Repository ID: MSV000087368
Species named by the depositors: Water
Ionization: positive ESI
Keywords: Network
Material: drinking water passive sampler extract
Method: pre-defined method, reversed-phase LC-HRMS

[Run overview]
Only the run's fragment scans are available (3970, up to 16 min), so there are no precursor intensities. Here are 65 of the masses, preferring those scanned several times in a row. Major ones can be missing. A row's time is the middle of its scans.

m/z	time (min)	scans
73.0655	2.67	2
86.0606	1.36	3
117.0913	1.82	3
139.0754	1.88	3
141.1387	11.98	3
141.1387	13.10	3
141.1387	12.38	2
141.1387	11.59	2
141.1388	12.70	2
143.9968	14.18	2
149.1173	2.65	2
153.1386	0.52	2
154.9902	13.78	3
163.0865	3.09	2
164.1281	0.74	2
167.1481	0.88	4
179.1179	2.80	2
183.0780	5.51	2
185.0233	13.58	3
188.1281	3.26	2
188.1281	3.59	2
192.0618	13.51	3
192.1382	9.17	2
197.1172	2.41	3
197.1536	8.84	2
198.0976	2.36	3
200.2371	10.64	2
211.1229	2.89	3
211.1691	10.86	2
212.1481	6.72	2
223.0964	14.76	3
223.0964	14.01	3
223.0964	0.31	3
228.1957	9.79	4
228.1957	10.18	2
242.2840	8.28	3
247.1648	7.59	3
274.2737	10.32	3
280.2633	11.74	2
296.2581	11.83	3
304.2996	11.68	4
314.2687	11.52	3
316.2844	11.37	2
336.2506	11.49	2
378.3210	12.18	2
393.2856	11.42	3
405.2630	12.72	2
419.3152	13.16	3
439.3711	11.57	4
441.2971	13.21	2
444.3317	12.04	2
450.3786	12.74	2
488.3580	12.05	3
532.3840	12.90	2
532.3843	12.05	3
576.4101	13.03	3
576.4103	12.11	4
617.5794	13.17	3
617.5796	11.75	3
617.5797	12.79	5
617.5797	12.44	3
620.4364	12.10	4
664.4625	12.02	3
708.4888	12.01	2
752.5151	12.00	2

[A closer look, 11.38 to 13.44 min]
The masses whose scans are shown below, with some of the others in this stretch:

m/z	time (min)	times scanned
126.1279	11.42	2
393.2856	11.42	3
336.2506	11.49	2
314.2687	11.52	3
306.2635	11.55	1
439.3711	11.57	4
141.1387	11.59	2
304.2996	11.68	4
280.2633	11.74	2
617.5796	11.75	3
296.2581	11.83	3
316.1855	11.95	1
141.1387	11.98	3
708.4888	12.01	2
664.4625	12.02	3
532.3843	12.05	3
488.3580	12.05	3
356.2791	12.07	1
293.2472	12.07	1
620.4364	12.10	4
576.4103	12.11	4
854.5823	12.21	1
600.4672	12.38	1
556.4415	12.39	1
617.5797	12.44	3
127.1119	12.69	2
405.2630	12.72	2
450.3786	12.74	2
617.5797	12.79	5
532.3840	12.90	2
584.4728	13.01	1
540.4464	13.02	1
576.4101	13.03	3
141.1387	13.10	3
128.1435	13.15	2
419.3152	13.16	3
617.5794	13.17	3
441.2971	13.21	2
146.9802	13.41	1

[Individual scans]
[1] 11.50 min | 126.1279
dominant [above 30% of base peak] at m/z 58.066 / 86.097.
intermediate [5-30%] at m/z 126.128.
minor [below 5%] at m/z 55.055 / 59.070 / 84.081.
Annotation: Ion formula probably C8H16N+.
Peaks:
- 55.055 C4H7+ (loss of C4H9N)
- 58.066 C3H8N+ (loss of C5H8)
- 86.097 C5H12N+ (loss of C3H4)
- 126.128 C8H16N+ (precursor)

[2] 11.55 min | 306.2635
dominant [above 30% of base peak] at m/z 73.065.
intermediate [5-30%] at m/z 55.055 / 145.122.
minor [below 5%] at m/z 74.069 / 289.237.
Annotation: Ion formula probably C16H36NO4+.
Chance of each structure for C16H32O4 [M+NH4]+:
- 1,6,11,16-tetraoxacycloicosane, C1CCOCCCCOCCCCOCCCCOC1 0.18
- not listed 0.82
Peaks:
- 55.055 C4H7+
- 73.065 C4H9O+
- 145.122 C8H17O2+ (loss of C8H19NO2)

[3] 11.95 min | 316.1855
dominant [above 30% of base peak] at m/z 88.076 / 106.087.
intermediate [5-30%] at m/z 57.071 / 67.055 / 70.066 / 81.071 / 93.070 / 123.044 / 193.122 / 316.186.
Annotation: Low-mass fragments fit 123.044 C7H7O2+, 106.087 C4H12NO2+, 93.070 C7H9+, 88.076 C4H10NO+, 81.071 C6H9+. Formula: undetermined. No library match.

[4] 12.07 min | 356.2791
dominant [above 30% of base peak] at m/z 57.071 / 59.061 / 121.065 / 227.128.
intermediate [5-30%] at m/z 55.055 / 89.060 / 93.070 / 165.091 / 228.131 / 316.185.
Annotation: [M+NH4]+ of C20H34O4; best candidate, uncertain: CC(C)(C)CC(C)(C)c1ccc(OCCOCCOCCO)cc1.
Chance of each structure for C20H34O4 [M+NH4]+:
- CC(C)(C)CC(C)(C)c1ccc(OCCOCCOCCO)cc1 0.58
- not listed 0.42
Peaks:
- 55.055 C4H7+
- 57.071 C4H9+
- 93.070 C7H9+
- 121.065 C8H9O+
- 165.091 C10H13O2+
- 227.128 C12H19O4+ (loss of C8H19N)

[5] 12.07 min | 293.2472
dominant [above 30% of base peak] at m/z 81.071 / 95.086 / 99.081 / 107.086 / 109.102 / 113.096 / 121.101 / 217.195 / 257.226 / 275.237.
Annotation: Likely formula C19H32O2 ([M+H]+, ion C19H33O2+).
Peaks:
- 81.071 C6H9+
- 95.086 C7H11+ (loss of C12H22O2)
- 99.081 C6H11O+ (loss of C13H22O)
- 107.086 C8H11+ (loss of C11H22O2)
- 109.102 C8H13+ (loss of C11H20O2)
- 113.096 C7H13O+ (loss of C12H20O)
- 121.101 C9H13+ (loss of C10H20O2)
- 217.195 C16H25+ (loss of C3H8O2)
- 257.226 C19H29+ (loss of 2 H2O)
- 275.237 C19H31O+ (loss of H2O)

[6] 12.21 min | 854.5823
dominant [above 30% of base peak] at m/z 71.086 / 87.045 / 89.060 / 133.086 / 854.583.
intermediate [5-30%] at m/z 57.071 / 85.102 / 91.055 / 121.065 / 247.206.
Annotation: [M+NH4]+ of C43H80O15; a weak lead is CCCCCCCCCc1ccc(OCCOCCOCCOCCOCCOCCOCCOCCOCCOCCOCCOCCOCCOCCO)cc1 or something close to it.
Chance of each structure for C43H80O15 [M+NH4]+:
- CCCCCCCCCc1ccc(OCCOCCOCCOCCOCCOCCOCCOCCOCCOCCOCCOCCOCCOCCO)cc1 0.33
- CCC(C)CCC(CC)c1ccc(OCCOCCOCCOCCOCCOCCOCCOCCOCCOCCOCCOCCOCCOCCO)cc1 0.06
- CCCCCCC(C)(C)c1ccc(OCCOCCOCCOCCOCCOCCOCCOCCOCCOCCOCCOCCOCCOCCO)cc1 0.04
- not listed 0.57
Peaks:
- 57.071 C4H9+
- 71.086 C5H11+
- 85.102 C6H13+
- 87.045 C4H7O2+
- 89.060 C4H9O2+
- 91.055 C7H7+
- 121.065 C8H9O+
- 133.086 C6H13O3+
- 247.206 C17H27O+
- 854.583 C43H84NO15+ (precursor)

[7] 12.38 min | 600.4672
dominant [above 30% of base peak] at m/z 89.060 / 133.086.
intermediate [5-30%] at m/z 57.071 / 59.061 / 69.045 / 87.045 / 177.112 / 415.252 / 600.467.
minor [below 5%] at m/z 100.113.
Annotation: [M+NH4]+ of C30H62O10; probably Polidocanol, CCCCCCCCCCCCOCCOCCOCCOCCOCCOCCOCCOCCOCCO or a near isomer. Likely class: Organooxygen compounds.
Peaks:
- 57.071 C4H9+
- 87.045 C4H7O2+
- 89.060 C4H9O2+
- 133.086 C6H13O3+
- 177.112 C8H17O4+
- 600.467 C30H66NO10+ (precursor)

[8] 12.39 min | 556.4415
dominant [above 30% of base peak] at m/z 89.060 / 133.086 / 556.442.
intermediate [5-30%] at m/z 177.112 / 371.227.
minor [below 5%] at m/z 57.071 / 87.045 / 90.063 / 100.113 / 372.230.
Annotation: [M+NH4]+ of C28H58O9; probably Octaethylene glycol monododecyl ether, CCCCCCCCCCCCOCCOCCOCCOCCOCCOCCOCCOCCO or a near isomer. Likely class: Organooxygen compounds.
Peaks:
- 89.060 C4H9O2+
- 133.086 C6H13O3+
- 177.112 C8H17O4+
- 371.227 C16H35O9+ (loss of C12H27N)
- 556.442 C28H62NO9+ (precursor)

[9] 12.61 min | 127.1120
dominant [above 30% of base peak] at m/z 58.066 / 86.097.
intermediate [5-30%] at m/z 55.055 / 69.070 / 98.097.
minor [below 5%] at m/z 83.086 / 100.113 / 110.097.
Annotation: Low-mass fragments fit 98.097 C6H12N+, 86.097 C5H12N+, 69.070 C5H9+. Commonly read as 86.097 (leucine or isoleucine immonium), though other structures fit. Formula: undetermined. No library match.

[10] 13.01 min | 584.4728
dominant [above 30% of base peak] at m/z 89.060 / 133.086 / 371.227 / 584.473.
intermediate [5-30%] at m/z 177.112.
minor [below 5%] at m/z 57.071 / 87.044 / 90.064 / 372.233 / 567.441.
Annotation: [M+NH4]+ of C30H62O9; a weak lead is CCCCCCCCCCCCCCOCCOCCOCCOCCOCCOCCOCCOCCO or something close to it. Likely class: Organooxygen compounds.
Peaks:
- 57.071 C4H9+
- 87.044 C4H7O2+
- 89.060 C4H9O2+
- 133.086 C6H13O3+
- 177.112 C8H17O4+
- 584.473 C30H66NO9+ (precursor)

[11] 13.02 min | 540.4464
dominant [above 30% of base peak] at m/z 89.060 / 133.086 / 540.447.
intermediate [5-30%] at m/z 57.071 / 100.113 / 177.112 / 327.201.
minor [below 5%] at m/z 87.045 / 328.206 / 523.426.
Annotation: [M+NH4]+ of C28H58O8; a weak lead is CCCCCCCCCCCCCCOCCOCCOCCOCCOCCOCCOCCO or something close to it. Likely class: Organooxygen compounds.
Peaks:
- 57.071 C4H9+
- 540.447 C28H62NO8+ (precursor)

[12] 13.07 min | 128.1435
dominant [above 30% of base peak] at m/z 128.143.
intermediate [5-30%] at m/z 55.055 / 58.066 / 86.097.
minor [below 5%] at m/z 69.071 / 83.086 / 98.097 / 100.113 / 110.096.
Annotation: Likely formula C8H17N ([M+H]+, ion C8H18N+).
Chance of each structure for C8H17N [M+H]+:
- N-ethylhex-2-en-1-amine, CCCC=CCNCC 0.21
- N-Ethyl-hexahydro-1H-azepine, CCN1CCCCCC1 0.05
- N-Ethylcyclohexylamine, CCNC1CCCCC1 0.03
- not listed 0.71
Peaks:
- 55.055 C4H7+ (loss of C4H11N)
- 58.066 C3H8N+ (loss of C5H10)
- 69.071 C5H9+ (loss of C3H9N)
- 83.086 C6H11+ (loss of C2H7N)
- 86.097 C5H12N+ (loss of C3H6)
- 98.097 C6H12N+ (loss of C2H6)
- 100.113 C6H14N+ (loss of C2H4)
- 128.143 C8H18N+ (precursor)

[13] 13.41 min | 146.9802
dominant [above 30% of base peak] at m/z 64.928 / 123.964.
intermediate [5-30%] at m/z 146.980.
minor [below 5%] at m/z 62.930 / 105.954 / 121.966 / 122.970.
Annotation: Likely inorganic or metal-containing ion.

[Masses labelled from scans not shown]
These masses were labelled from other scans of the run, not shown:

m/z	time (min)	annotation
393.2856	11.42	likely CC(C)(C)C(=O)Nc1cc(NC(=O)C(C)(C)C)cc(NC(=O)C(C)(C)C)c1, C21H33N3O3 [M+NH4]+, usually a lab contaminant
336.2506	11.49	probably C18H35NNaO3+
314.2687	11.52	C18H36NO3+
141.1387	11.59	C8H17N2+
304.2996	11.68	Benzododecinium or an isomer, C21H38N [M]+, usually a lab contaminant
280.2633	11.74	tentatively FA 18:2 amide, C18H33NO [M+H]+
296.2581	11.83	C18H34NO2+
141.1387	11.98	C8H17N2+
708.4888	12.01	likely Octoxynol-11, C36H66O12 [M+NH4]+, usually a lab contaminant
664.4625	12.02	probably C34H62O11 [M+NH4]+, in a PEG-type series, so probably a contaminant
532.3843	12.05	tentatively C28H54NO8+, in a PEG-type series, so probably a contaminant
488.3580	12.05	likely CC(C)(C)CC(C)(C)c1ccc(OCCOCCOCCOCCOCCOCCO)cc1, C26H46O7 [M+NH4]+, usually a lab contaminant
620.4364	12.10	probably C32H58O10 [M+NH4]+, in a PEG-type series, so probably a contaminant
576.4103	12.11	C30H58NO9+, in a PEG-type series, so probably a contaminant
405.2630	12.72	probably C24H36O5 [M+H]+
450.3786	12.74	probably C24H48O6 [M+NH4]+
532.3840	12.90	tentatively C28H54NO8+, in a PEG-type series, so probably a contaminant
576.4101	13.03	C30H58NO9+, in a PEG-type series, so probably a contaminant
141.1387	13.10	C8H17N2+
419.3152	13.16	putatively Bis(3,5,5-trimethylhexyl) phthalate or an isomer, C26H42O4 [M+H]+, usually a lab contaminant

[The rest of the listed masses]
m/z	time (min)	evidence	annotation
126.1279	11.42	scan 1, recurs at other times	tentatively C8H16N+ (perhaps background, or a peak's tail)
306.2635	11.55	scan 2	tentatively C16H36NO4+
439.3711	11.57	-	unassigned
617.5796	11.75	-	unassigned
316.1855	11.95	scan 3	unassigned
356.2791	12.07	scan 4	tentatively CC(C)(C)CC(C)(C)c1ccc(OCCOCCOCCO)cc1, C20H34O4 [M+NH4]+, usually a lab contaminant
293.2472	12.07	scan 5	probably C19H32O2 [M+H]+
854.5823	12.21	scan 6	tentatively CCCCCCCCCc1ccc(OCCOCCOCCOCCOCCOCCOCCOCCOCCOCCOCCOCCOCCOCCO)cc1 or an isomer, C43H80O15 [M+NH4]+, usually a lab contaminant
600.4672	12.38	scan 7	likely Polidocanol or an isomer, C30H62O10 [M+NH4]+, usually a lab contaminant
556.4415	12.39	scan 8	likely Octaethylene glycol monododecyl ether or an isomer, C28H58O9 [M+NH4]+, usually a lab contaminant
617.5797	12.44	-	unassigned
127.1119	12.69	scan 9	unassigned
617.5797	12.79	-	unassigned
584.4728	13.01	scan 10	tentatively CCCCCCCCCCCCCCOCCOCCOCCOCCOCCOCCOCCOCCO or an isomer, C30H62O9 [M+NH4]+, usually a lab contaminant
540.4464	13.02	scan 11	tentatively CCCCCCCCCCCCCCOCCOCCOCCOCCOCCOCCOCCO or an isomer, C28H58O8 [M+NH4]+, usually a lab contaminant
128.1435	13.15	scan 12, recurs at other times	probably C8H17N [M+H]+ (perhaps background, or a peak's tail)
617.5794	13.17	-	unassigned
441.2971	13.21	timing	probably [M+Na]+ of the molecule that gives 419.3152 (putatively Bis(3,5,5-trimethylhexyl) phthalate or an isomer), usually a lab contaminant
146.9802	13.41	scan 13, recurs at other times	probably an inorganic or metal-containing ion (perhaps background, or a peak's tail)

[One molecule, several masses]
- At 13.16 min, 2 masses probably come from one molecule, putatively Bis(3,5,5-trimethylhexyl) phthalate or an isomer (C26H42O4), usually a lab contaminant: 419.3152 [M+H]+ and 441.2971 [M+Na]+.